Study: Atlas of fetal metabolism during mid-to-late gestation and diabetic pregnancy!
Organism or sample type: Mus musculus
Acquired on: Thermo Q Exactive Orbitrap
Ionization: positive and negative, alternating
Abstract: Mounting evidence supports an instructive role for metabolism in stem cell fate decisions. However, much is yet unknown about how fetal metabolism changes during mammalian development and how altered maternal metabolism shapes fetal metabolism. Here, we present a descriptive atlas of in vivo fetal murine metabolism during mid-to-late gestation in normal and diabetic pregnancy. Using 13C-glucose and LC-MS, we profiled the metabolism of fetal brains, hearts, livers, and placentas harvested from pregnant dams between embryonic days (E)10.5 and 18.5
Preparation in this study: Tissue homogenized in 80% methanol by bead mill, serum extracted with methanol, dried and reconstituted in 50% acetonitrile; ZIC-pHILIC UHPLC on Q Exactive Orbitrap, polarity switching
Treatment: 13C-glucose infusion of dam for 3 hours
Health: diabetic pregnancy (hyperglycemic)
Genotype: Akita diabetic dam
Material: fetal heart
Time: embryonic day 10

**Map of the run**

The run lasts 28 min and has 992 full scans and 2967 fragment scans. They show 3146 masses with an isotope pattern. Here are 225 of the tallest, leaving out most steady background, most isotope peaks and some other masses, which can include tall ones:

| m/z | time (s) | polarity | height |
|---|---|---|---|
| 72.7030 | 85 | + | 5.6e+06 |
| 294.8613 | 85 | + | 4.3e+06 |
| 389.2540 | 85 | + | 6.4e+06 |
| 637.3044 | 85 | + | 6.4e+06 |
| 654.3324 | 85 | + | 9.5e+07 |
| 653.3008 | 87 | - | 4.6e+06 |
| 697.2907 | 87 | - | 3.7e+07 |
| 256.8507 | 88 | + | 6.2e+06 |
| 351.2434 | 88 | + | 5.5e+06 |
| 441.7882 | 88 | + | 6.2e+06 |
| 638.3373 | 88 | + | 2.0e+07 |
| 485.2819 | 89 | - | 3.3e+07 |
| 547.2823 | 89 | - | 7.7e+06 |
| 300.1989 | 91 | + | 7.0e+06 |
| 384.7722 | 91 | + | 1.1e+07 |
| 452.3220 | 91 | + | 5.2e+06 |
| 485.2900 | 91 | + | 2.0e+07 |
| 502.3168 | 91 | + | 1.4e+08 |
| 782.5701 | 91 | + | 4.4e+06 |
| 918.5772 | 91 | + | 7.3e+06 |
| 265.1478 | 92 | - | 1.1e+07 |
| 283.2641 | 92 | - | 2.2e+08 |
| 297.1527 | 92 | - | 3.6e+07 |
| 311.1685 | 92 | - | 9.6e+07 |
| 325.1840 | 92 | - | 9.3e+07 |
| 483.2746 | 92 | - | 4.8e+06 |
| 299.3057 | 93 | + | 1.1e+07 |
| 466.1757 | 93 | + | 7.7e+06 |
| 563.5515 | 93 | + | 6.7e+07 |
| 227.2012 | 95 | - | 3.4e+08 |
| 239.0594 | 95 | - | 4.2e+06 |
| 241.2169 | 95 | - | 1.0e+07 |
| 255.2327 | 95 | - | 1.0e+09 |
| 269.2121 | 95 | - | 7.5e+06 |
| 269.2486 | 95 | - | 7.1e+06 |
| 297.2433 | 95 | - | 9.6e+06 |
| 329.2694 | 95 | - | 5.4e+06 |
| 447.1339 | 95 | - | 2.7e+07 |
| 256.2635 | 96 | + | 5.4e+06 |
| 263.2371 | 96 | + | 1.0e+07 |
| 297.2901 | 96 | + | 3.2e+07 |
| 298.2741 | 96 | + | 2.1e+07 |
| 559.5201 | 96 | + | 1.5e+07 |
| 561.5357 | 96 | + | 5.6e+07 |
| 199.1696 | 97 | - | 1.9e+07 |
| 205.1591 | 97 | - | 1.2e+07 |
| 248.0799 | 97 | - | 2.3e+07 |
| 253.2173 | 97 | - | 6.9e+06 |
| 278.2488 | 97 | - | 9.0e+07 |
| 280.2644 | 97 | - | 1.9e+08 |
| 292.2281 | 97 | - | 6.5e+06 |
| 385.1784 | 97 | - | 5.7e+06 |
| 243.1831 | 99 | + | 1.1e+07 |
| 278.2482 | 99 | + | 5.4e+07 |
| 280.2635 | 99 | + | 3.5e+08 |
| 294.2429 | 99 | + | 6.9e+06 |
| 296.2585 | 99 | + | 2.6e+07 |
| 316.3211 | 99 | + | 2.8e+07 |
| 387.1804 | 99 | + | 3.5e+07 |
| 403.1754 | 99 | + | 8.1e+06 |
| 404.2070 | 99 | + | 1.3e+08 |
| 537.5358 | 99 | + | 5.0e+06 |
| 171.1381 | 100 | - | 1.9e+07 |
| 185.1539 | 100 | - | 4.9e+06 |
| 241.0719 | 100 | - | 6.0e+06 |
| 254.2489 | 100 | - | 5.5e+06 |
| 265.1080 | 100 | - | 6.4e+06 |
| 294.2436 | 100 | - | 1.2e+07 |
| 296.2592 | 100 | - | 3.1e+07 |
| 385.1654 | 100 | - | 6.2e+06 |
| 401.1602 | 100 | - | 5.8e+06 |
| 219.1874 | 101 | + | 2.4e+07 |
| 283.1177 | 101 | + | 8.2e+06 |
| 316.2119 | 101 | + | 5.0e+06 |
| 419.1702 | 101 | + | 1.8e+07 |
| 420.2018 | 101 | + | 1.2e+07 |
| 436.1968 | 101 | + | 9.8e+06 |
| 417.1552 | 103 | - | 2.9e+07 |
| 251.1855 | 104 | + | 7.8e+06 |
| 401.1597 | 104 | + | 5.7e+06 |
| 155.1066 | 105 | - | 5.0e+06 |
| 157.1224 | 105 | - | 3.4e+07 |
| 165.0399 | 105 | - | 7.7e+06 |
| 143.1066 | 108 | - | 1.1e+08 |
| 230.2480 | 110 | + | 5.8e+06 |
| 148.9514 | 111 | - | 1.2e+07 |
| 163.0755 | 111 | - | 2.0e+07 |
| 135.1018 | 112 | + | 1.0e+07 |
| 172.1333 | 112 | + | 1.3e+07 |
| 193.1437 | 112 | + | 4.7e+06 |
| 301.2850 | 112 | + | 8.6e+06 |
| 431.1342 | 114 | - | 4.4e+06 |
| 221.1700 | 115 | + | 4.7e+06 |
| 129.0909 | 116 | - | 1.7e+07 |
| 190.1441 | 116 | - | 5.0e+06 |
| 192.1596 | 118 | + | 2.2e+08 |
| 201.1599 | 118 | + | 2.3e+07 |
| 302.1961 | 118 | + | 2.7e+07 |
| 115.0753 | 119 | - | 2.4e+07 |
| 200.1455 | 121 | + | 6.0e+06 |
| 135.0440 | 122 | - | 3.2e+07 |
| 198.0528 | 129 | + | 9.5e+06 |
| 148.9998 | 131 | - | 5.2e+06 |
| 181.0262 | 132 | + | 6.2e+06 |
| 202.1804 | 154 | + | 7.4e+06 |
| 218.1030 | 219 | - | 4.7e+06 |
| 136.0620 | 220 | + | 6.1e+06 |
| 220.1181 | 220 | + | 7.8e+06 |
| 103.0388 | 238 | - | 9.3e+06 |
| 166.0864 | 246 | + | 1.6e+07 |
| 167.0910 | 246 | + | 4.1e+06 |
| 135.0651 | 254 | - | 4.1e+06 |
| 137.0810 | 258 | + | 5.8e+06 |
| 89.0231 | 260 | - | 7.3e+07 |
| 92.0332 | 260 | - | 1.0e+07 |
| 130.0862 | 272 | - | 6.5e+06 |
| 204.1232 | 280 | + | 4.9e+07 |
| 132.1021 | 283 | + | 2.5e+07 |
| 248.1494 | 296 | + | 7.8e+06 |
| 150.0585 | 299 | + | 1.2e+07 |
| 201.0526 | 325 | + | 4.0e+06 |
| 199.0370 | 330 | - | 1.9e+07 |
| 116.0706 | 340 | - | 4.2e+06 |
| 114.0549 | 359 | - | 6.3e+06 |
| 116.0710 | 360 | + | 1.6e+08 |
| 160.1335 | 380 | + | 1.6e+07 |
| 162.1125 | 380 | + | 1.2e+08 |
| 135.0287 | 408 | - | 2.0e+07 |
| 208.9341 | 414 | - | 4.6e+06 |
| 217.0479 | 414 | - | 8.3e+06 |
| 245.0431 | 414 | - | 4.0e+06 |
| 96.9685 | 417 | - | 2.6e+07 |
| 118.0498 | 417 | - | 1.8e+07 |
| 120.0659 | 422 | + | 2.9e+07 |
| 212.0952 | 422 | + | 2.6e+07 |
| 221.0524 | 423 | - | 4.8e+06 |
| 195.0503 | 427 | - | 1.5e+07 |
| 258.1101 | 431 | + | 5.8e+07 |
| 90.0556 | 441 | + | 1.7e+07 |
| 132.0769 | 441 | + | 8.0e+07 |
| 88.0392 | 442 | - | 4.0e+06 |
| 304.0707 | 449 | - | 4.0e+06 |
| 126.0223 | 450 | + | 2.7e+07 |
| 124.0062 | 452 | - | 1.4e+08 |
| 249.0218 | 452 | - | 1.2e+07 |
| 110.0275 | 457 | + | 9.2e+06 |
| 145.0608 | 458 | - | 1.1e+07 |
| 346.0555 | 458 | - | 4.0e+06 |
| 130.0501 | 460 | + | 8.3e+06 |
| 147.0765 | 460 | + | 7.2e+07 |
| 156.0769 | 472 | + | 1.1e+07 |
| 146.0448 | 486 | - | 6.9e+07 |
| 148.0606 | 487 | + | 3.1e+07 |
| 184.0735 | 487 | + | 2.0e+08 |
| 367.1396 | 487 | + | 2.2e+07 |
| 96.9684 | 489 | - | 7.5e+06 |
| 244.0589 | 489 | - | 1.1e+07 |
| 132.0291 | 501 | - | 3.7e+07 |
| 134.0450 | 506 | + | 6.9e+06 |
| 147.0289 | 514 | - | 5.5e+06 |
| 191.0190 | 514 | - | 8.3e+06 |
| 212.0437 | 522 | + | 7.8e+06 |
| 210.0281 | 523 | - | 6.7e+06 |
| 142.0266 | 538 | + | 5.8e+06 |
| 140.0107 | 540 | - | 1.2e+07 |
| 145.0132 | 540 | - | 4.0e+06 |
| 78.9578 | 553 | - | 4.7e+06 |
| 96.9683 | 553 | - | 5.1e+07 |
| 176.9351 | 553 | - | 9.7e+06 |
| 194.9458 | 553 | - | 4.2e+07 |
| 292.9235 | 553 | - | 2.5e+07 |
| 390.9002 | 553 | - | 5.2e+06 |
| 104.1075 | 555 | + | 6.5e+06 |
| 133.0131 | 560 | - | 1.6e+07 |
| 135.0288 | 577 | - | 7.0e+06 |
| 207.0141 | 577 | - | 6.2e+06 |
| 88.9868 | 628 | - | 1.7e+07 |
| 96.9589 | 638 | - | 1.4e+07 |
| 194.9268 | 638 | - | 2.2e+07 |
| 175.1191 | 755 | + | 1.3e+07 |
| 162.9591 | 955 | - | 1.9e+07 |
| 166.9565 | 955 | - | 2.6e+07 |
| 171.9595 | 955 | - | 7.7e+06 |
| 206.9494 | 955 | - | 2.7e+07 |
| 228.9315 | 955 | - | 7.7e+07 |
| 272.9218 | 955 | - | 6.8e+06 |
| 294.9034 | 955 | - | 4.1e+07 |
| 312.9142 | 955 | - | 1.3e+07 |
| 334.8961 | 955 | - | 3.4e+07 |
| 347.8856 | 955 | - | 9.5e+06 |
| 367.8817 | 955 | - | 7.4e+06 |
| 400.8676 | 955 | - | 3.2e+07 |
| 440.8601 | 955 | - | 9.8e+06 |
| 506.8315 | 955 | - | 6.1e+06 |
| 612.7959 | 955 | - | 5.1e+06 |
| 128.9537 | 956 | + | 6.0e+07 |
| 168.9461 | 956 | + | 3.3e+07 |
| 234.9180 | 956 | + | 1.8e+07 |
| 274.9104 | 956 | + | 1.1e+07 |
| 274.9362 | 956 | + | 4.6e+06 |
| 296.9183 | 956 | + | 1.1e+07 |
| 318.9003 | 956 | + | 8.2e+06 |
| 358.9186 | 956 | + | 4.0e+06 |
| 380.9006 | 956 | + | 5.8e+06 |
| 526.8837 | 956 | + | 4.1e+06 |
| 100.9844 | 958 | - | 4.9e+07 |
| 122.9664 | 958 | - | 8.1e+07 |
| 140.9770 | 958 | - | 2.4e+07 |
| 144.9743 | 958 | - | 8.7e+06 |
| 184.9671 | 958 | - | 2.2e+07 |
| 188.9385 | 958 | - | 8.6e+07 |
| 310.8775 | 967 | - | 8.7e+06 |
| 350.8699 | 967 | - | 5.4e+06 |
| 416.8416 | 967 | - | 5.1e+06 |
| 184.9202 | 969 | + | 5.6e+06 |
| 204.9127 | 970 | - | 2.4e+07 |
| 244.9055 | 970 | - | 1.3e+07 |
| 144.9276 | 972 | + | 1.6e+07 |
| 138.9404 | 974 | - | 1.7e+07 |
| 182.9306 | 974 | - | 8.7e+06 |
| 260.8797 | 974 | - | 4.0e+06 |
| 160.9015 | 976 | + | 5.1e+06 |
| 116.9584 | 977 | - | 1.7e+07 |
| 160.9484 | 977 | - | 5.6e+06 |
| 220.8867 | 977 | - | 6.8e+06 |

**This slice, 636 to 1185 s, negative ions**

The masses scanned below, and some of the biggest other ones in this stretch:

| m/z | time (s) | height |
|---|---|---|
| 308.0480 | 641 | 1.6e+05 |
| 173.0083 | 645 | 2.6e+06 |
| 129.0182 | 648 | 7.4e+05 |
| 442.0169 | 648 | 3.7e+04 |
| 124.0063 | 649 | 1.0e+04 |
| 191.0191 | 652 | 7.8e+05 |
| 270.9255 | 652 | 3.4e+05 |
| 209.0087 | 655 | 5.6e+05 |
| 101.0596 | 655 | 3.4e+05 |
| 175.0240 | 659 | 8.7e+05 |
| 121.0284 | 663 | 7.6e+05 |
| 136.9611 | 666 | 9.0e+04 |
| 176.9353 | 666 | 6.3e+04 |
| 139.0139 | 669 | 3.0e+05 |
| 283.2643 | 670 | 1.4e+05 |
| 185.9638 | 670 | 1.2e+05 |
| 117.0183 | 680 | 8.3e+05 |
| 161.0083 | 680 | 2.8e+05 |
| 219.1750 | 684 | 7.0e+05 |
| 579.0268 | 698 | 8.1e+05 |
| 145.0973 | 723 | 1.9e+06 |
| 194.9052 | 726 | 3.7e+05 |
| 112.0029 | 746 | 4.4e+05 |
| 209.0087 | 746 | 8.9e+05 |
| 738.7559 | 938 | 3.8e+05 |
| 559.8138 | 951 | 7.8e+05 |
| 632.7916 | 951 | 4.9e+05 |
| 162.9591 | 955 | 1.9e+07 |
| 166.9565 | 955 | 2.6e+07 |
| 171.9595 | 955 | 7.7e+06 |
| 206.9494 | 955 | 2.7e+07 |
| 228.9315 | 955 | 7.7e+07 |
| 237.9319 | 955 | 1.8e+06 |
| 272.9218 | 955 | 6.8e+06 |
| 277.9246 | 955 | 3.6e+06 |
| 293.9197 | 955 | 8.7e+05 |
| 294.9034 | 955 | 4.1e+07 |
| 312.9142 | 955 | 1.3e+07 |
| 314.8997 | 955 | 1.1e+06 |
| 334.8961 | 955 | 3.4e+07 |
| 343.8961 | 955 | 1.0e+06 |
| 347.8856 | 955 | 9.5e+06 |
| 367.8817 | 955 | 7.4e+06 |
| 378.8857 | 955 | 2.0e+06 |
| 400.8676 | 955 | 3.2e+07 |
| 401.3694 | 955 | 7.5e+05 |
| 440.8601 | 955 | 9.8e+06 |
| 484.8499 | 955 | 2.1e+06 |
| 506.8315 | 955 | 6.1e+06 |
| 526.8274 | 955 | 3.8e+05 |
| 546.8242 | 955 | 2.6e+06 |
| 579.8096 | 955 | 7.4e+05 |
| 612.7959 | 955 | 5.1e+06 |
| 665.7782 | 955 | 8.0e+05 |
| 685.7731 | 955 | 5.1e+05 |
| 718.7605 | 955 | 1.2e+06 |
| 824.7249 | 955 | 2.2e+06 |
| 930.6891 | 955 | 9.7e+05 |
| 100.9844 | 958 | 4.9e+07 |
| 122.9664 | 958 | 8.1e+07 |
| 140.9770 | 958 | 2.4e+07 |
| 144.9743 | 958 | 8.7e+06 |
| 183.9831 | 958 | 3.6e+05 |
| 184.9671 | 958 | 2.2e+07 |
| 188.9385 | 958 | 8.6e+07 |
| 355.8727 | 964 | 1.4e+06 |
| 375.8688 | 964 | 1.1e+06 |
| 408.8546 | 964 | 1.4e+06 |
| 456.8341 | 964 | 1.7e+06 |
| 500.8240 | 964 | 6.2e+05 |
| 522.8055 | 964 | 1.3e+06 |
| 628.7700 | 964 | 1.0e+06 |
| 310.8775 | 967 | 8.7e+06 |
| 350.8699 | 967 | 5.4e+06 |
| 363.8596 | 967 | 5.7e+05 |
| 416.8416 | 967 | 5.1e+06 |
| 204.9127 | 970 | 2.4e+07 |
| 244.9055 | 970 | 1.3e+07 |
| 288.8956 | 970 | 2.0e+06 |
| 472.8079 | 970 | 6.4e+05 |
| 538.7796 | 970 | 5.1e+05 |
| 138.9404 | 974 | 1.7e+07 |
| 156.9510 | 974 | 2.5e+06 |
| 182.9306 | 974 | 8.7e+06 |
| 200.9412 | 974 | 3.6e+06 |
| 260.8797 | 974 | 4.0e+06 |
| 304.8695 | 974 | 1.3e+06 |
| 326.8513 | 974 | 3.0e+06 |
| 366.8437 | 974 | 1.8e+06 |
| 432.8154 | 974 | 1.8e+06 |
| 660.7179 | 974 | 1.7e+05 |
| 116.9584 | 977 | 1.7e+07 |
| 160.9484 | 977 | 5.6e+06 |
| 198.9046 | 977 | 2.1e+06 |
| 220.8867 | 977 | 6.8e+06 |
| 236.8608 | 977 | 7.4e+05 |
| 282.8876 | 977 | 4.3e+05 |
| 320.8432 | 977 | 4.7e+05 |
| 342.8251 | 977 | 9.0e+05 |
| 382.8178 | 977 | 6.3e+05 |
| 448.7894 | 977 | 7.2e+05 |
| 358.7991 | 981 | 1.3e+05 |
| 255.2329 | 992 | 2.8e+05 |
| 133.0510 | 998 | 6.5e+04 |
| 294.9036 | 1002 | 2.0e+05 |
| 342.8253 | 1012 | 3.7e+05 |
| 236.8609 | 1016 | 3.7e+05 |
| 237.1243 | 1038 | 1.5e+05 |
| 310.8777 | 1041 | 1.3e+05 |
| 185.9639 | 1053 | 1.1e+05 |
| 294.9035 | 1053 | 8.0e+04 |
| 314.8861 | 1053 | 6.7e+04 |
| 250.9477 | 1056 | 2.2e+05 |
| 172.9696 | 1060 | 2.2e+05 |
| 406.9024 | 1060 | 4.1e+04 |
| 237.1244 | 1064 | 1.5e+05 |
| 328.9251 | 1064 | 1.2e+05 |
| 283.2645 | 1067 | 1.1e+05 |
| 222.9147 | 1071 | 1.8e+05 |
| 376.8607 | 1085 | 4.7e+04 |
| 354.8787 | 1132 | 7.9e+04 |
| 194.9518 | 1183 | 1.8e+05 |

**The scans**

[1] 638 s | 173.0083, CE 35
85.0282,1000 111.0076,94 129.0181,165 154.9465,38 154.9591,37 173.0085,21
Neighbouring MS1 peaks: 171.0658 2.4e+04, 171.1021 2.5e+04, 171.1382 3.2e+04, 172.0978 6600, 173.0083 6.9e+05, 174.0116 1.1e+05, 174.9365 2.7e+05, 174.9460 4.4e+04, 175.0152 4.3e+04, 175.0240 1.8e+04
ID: Tentative composition C6H5O6-. This scan alone may not settle the call.

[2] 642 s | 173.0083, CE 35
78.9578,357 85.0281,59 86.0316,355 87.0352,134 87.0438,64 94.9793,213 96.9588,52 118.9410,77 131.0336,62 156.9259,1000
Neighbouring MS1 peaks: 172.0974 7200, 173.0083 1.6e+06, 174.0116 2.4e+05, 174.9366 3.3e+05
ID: Ion formula C6H5O6-; adduct and structure open. Much of the strong signal is not assigned to this ion.

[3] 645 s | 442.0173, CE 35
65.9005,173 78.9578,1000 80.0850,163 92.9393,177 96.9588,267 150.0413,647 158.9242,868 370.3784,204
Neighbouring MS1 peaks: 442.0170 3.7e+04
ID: Ion formula C10H14N5O11P2-; adduct and structure open. This scan alone may not settle the call.

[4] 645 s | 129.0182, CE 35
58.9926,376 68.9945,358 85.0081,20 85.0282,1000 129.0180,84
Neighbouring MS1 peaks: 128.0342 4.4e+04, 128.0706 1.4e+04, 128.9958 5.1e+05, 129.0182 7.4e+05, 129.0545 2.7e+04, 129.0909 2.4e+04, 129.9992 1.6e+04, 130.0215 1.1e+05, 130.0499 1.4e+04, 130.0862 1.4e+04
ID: Tentative composition C5H5O4-.

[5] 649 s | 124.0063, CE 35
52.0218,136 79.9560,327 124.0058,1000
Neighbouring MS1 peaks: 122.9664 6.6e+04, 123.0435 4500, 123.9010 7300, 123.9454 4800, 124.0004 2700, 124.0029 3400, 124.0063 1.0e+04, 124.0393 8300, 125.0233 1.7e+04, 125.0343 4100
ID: Likely inorganic or metal-containing ion. This scan alone may not settle the call. (p = 0.78) The spectrum may be mixed.

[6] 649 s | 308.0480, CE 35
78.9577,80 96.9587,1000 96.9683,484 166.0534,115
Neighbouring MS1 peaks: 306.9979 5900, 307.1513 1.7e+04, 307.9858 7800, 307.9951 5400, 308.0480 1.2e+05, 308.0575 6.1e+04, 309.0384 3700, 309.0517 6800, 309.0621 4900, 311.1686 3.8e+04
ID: Likely inorganic or metal-containing ion. (p = 0.80)

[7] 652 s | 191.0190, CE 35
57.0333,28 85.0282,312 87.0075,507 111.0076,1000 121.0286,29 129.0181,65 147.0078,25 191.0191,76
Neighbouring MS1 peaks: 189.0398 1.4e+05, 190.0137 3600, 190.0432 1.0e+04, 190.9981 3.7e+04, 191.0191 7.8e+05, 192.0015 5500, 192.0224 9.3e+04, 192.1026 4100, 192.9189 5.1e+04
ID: Ion formula C6H7O7-; adduct and structure open. This scan alone may not settle the call.

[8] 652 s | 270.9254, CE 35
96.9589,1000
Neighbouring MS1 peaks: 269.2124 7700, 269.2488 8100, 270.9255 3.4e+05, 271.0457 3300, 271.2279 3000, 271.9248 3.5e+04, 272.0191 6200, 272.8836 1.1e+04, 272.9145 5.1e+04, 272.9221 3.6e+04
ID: Likely inorganic or metal-containing ion. (p = 0.80)

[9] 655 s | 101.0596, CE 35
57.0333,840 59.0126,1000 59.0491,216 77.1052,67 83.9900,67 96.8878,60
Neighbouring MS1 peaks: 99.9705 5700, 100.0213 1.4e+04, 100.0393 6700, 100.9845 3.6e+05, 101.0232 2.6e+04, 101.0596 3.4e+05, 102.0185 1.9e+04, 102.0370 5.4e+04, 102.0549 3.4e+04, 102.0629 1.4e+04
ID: Neutral losses: C3H6 to 59.0126. The spectrum may be mixed.

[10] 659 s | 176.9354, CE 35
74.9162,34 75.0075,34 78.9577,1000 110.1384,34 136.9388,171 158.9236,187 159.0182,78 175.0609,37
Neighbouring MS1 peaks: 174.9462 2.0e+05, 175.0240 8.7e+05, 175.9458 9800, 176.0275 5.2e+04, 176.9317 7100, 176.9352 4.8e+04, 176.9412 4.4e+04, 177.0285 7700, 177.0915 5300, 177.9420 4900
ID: Likely inorganic or metal-containing ion. (p = 0.80) The spectrum may be mixed.

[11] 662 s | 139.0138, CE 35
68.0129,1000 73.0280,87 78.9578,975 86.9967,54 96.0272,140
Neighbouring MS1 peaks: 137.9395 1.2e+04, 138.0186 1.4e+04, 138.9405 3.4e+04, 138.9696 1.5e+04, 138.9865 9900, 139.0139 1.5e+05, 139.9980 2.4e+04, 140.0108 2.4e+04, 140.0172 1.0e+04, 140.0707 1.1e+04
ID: Likely inorganic or metal-containing ion. This scan alone may not settle the call. (p = 0.78)

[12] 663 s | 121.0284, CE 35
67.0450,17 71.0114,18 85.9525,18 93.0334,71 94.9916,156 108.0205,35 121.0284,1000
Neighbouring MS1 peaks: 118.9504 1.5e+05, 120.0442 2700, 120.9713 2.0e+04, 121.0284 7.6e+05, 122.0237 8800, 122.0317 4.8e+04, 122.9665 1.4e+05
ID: Neutral losses: CO to 93.0334. Fragments with one fitting formula: 108.0205 C4H2N3O-.

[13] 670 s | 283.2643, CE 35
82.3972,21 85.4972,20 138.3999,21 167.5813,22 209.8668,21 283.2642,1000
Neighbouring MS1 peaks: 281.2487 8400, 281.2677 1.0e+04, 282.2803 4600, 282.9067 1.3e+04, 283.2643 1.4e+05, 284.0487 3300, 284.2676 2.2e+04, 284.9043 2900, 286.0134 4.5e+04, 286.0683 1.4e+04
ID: Ion formula C18H35O2-; adduct and structure open. This scan alone may not settle the call.

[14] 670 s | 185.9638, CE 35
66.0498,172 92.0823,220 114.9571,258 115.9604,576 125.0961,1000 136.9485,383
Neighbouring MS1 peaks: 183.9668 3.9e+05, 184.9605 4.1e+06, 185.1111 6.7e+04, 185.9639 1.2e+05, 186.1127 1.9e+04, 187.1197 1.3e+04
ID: Likely inorganic or metal-containing ion. (p = 0.80)

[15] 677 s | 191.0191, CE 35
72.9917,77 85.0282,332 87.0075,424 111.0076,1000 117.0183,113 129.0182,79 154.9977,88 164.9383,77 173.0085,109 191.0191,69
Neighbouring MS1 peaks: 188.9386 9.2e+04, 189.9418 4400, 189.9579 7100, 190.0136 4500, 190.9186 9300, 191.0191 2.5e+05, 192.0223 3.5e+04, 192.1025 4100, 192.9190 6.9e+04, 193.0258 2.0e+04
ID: Tentative composition C6H7O7-. This ion alone may not settle the call.

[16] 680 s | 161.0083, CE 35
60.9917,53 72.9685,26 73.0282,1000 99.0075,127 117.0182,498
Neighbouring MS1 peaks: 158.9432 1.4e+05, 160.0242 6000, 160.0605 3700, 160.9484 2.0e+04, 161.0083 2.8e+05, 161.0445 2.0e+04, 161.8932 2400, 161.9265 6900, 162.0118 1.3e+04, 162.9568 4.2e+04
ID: Ion formula C5H5O6-; adduct and structure open.

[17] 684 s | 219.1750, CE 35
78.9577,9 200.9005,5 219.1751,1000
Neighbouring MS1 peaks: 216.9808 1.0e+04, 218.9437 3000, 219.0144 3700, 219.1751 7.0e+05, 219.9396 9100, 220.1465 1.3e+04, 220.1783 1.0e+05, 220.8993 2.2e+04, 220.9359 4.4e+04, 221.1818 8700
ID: Tentative composition C15H23O-. This scan alone may not settle the call.

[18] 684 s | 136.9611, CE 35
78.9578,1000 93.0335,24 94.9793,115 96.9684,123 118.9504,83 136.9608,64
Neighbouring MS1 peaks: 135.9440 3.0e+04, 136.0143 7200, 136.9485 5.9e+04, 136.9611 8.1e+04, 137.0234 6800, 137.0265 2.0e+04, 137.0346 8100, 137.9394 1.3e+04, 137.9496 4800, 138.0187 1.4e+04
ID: Likely inorganic or metal-containing ion. (p = 0.80) The spectrum may be mixed.

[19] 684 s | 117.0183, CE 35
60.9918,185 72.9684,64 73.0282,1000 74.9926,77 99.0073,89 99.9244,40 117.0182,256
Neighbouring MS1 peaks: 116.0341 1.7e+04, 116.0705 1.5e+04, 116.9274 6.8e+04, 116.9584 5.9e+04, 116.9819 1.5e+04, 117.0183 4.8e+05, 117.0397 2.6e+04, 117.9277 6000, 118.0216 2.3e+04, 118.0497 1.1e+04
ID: Likely inorganic or metal-containing ion. This scan alone may not settle the call. (p = 0.78)

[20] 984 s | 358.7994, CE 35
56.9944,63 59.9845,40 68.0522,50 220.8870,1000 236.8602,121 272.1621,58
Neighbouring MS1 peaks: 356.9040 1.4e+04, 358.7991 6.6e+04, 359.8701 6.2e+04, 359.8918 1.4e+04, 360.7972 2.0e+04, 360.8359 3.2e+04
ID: Likely inorganic or metal-containing ion. (p = 0.80)

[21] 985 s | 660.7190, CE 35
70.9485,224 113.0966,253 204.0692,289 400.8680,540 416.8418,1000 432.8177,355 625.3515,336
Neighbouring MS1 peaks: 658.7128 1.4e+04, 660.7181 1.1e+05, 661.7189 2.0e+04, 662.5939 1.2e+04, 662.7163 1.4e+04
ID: Likely inorganic or metal-containing ion. (p = 0.65)

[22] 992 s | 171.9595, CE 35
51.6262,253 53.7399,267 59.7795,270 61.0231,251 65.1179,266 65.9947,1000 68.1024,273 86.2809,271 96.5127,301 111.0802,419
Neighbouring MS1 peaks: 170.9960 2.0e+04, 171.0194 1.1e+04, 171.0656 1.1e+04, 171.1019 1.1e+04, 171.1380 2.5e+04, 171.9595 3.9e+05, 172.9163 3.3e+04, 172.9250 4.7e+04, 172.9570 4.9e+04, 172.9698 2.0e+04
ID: Likely inorganic or metal-containing ion. This scan alone may not settle the call. (p = 0.78)

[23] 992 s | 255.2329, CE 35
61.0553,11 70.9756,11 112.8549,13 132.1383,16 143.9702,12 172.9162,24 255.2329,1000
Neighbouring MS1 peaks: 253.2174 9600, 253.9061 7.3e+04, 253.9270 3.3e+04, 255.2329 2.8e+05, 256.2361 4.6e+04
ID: Tentative composition C16H31O2-.

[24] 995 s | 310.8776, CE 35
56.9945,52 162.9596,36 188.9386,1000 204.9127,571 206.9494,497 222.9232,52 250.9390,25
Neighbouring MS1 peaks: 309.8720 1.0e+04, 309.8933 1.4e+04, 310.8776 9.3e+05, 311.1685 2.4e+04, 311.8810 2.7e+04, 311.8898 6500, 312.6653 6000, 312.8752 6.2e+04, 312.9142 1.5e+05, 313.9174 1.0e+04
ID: Likely inorganic or metal-containing ion. (p = 0.80)

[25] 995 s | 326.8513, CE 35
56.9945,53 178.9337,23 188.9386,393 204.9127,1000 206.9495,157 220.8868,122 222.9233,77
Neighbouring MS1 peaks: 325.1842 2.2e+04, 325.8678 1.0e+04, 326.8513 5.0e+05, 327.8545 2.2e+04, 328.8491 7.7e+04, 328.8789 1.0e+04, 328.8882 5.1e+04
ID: Likely inorganic or metal-containing ion. (p = 0.80)

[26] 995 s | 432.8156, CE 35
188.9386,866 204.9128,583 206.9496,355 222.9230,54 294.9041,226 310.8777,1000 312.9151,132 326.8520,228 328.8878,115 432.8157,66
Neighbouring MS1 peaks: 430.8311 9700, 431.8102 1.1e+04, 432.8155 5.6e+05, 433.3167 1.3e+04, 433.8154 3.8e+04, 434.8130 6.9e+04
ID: Likely inorganic or metal-containing ion. (p = 0.80)

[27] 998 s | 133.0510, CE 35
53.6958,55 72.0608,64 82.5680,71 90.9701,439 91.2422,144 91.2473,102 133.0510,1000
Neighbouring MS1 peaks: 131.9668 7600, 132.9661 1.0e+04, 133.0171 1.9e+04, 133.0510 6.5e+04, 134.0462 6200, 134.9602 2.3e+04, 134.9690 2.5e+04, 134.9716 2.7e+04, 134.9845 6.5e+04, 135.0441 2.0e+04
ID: Tentative composition C5H9O4-. This scan alone may not settle the call.

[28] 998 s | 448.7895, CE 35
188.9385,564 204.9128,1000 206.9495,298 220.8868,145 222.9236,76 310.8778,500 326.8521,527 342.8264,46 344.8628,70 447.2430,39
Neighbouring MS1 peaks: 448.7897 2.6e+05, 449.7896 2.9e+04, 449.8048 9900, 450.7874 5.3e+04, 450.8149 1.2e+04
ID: Likely inorganic or metal-containing ion. (p = 0.80)

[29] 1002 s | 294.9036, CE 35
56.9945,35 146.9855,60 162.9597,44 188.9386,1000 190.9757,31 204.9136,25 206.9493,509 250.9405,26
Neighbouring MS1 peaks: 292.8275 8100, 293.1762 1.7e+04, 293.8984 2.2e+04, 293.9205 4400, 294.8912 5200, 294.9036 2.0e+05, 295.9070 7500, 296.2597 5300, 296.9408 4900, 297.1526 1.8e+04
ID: Likely inorganic or metal-containing ion. (p = 0.80)

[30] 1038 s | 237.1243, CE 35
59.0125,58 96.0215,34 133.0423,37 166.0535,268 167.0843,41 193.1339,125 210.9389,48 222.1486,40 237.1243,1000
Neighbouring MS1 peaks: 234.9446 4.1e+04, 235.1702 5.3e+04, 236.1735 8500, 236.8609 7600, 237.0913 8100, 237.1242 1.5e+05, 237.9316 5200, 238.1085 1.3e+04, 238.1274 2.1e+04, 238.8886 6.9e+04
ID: Tentative composition C12H17N2O3-. This scan alone may not settle the call.

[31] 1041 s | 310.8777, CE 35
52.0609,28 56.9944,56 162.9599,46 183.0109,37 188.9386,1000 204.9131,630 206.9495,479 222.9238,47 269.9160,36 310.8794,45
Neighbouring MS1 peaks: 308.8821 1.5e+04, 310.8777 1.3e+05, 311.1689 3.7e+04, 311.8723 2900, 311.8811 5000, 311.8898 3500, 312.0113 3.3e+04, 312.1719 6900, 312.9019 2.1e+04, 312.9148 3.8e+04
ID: Likely inorganic or metal-containing ion. (p = 0.80)

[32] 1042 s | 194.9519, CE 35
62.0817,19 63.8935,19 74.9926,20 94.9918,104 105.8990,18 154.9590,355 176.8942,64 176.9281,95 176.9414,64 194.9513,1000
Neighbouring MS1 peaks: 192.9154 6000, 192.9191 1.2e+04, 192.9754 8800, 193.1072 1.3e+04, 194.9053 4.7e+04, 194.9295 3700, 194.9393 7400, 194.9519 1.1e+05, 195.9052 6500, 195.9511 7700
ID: Likely inorganic or metal-containing ion. (p = 0.80)

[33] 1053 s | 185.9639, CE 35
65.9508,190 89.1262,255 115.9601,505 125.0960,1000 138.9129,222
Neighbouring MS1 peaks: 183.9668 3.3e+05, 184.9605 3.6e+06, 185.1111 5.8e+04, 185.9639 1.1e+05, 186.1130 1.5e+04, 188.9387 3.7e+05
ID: Likely inorganic or metal-containing ion. This scan alone may not settle the call. (p = 0.78)

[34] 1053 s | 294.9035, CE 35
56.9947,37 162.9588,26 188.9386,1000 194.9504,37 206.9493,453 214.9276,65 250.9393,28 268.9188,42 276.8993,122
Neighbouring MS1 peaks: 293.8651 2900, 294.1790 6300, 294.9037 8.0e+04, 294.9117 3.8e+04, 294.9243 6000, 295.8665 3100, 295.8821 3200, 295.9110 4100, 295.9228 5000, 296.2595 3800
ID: Likely inorganic or metal-containing ion. (p = 0.80)

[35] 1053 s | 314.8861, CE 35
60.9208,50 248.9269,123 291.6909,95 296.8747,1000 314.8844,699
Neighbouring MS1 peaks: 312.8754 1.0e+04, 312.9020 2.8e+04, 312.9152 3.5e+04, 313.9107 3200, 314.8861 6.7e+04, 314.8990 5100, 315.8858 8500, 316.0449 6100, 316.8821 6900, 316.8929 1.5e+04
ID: Likely inorganic or metal-containing ion. (p = 0.65)

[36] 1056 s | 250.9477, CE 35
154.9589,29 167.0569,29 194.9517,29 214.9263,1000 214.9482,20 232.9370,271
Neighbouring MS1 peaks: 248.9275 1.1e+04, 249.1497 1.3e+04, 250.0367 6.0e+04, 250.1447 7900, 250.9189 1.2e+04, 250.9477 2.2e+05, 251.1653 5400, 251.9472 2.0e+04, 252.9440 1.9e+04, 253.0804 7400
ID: Likely inorganic or metal-containing ion. (p = 0.80)

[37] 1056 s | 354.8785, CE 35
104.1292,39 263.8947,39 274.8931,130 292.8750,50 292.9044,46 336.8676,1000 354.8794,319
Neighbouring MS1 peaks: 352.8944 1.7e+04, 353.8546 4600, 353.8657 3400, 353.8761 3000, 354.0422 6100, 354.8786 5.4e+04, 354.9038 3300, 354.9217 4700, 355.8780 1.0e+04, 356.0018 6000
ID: Likely inorganic or metal-containing ion. (p = 0.80)

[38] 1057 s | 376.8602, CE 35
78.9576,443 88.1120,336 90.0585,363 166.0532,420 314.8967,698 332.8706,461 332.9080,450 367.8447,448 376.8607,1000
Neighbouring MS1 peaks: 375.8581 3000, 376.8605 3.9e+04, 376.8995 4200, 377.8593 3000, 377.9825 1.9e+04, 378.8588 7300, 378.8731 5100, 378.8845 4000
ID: Likely inorganic or metal-containing ion. (p = 0.65)

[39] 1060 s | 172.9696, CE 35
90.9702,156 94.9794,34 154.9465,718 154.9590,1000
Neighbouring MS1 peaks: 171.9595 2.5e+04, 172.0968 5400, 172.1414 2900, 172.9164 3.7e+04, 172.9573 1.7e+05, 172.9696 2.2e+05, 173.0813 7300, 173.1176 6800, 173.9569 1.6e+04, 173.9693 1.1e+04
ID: Likely inorganic or metal-containing ion. (p = 0.80) The spectrum may be mixed.

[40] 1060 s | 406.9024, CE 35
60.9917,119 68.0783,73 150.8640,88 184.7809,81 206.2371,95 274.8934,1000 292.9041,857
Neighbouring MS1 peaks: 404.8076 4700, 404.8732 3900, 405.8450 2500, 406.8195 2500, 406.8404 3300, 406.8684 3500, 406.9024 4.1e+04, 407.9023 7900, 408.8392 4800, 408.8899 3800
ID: Likely inorganic or metal-containing ion. This scan alone may not settle the call. (p = 0.78)

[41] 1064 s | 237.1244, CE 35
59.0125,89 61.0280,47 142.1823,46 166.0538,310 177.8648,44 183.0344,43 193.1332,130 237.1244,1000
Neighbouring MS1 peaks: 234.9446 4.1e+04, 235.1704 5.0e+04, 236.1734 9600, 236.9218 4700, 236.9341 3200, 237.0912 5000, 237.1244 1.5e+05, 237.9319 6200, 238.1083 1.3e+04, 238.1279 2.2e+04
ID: Tentative composition C12H17N2O3-. This scan alone may not settle the call.

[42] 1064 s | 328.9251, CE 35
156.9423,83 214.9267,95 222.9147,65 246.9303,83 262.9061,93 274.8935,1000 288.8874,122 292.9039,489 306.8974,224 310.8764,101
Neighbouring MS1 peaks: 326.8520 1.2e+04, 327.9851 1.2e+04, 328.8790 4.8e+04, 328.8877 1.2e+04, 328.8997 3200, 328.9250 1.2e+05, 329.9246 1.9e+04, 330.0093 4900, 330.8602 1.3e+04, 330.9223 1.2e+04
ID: Likely inorganic or metal-containing ion. (p = 0.80)

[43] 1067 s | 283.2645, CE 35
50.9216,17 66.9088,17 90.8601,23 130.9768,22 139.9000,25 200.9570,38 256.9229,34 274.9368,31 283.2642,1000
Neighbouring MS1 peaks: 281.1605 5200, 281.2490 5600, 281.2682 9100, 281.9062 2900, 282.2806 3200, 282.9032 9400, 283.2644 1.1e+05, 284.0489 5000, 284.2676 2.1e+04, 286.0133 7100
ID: Tentative composition C18H35O2-.

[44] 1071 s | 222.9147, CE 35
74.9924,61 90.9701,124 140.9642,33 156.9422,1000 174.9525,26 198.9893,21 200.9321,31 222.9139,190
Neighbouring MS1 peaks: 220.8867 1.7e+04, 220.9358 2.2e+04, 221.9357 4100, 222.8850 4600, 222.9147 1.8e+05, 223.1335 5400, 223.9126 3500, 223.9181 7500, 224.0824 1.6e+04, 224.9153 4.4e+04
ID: Likely inorganic or metal-containing ion. (p = 0.80)

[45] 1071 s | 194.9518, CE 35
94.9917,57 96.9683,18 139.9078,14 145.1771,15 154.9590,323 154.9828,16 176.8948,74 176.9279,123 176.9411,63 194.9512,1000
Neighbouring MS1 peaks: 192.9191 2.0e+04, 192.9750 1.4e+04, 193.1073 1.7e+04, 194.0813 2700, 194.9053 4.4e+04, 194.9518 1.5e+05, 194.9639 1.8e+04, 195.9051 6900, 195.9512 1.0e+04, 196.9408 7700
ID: Likely inorganic or metal-containing ion. (p = 0.80)

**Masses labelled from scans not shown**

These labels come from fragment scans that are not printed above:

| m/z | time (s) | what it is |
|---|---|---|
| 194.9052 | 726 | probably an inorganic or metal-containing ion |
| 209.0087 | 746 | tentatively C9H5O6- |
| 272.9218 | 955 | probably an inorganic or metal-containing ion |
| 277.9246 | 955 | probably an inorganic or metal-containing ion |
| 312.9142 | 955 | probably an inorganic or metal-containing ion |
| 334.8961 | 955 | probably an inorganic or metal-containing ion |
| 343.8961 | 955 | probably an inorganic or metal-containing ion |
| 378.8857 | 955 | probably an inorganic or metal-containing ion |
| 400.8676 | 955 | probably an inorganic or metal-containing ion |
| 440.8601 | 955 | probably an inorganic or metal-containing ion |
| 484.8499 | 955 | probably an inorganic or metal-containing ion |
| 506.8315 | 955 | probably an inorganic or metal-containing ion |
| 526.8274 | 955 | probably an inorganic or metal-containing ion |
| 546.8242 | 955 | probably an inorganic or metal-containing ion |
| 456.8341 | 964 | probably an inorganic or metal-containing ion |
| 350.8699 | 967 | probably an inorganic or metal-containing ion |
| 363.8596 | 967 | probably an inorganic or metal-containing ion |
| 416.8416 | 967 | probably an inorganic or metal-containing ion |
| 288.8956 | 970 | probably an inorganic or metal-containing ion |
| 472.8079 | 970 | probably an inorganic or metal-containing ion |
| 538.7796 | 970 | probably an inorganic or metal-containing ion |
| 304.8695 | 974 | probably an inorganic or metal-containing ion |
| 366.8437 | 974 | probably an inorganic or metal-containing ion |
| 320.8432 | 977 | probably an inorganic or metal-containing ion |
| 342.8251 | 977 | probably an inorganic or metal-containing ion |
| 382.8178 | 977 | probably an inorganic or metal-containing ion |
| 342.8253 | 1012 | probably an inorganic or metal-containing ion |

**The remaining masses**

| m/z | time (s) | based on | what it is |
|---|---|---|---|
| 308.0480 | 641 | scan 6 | probably an inorganic or metal-containing ion |
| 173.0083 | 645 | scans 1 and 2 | tentatively C6H5O6- |
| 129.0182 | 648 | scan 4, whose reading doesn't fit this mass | no label |
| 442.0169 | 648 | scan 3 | probably C10H14N5O11P2- |
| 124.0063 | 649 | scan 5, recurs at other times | probably an inorganic or metal-containing ion (perhaps background, or a peak's tail) |
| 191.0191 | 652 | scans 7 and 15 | probably C6H7O7- |
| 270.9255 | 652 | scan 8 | probably an inorganic or metal-containing ion |
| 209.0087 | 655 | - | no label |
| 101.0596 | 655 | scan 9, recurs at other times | no label (perhaps background, or a peak's tail) |
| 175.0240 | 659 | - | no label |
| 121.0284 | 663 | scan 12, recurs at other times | no label (perhaps background, or a peak's tail) |
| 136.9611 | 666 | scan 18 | probably an inorganic or metal-containing ion |
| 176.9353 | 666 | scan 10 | probably an inorganic or metal-containing ion |
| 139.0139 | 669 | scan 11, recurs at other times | probably an inorganic or metal-containing ion (perhaps background, or a peak's tail) |
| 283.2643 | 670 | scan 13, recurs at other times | probably C18H35O2- (perhaps background, or a peak's tail) |
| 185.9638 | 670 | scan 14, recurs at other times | probably an inorganic or metal-containing ion (perhaps background, or a peak's tail) |
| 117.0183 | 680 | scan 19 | probably an inorganic or metal-containing ion |
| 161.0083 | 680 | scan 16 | probably C5H5O6- |
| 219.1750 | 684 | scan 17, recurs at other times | tentatively C15H23O- (perhaps background, or a peak's tail) |
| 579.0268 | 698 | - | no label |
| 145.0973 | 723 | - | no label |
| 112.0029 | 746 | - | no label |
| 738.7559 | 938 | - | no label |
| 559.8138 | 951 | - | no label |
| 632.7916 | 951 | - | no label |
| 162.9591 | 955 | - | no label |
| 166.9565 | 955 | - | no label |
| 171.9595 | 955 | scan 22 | probably an inorganic or metal-containing ion |
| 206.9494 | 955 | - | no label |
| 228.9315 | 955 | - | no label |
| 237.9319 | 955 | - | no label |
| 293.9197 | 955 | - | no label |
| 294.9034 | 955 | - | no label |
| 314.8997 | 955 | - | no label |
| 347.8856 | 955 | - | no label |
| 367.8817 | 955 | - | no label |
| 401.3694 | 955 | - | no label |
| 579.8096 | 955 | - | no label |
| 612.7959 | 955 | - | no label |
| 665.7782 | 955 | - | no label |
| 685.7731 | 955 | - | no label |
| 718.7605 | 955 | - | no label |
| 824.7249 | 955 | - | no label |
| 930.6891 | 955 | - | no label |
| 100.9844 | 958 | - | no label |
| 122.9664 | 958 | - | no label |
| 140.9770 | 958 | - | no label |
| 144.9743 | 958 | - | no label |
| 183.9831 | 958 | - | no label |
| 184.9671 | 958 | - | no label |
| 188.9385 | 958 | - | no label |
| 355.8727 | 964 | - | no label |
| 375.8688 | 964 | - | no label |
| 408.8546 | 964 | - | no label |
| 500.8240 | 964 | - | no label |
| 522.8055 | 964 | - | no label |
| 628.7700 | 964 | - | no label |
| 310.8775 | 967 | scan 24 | probably an inorganic or metal-containing ion |
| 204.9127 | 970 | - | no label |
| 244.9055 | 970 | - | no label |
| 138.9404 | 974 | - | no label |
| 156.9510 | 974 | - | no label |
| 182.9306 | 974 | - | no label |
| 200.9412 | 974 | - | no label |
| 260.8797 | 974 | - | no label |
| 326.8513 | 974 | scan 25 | probably an inorganic or metal-containing ion |
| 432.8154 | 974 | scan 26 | probably an inorganic or metal-containing ion |
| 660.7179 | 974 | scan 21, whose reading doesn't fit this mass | no label |
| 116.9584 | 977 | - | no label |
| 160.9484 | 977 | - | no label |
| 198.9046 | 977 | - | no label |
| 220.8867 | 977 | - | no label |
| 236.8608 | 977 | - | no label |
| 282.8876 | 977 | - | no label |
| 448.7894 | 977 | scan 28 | probably an inorganic or metal-containing ion |
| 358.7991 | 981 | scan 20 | probably an inorganic or metal-containing ion |
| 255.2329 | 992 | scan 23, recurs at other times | tentatively C16H31O2- (perhaps background, or a peak's tail) |
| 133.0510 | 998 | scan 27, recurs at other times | tentatively C5H9O4- (perhaps background, or a peak's tail) |
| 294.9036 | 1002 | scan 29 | probably an inorganic or metal-containing ion |
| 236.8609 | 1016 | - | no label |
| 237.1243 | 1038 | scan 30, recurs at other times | tentatively C12H17N2O3- (perhaps background, or a peak's tail) |
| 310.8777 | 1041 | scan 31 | probably an inorganic or metal-containing ion |
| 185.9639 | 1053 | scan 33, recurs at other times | probably an inorganic or metal-containing ion (perhaps background, or a peak's tail) |
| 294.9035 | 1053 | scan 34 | probably an inorganic or metal-containing ion |
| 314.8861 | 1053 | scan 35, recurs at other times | probably an inorganic or metal-containing ion (perhaps background, or a peak's tail) |
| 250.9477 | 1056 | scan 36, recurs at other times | probably an inorganic or metal-containing ion (perhaps background, or a peak's tail) |
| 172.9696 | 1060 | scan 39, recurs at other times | probably an inorganic or metal-containing ion (perhaps background, or a peak's tail) |
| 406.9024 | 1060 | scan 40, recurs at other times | probably an inorganic or metal-containing ion (perhaps background, or a peak's tail) |
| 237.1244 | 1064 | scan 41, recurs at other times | tentatively C12H17N2O3- (perhaps background, or a peak's tail) |
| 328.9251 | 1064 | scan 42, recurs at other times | probably an inorganic or metal-containing ion (perhaps background, or a peak's tail) |
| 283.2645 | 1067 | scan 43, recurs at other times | tentatively C18H35O2- (perhaps background, or a peak's tail) |
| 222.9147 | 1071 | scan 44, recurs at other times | probably an inorganic or metal-containing ion (perhaps background, or a peak's tail) |
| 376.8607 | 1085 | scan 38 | probably an inorganic or metal-containing ion |
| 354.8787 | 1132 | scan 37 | probably an inorganic or metal-containing ion |
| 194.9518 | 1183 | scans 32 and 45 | probably an inorganic or metal-containing ion |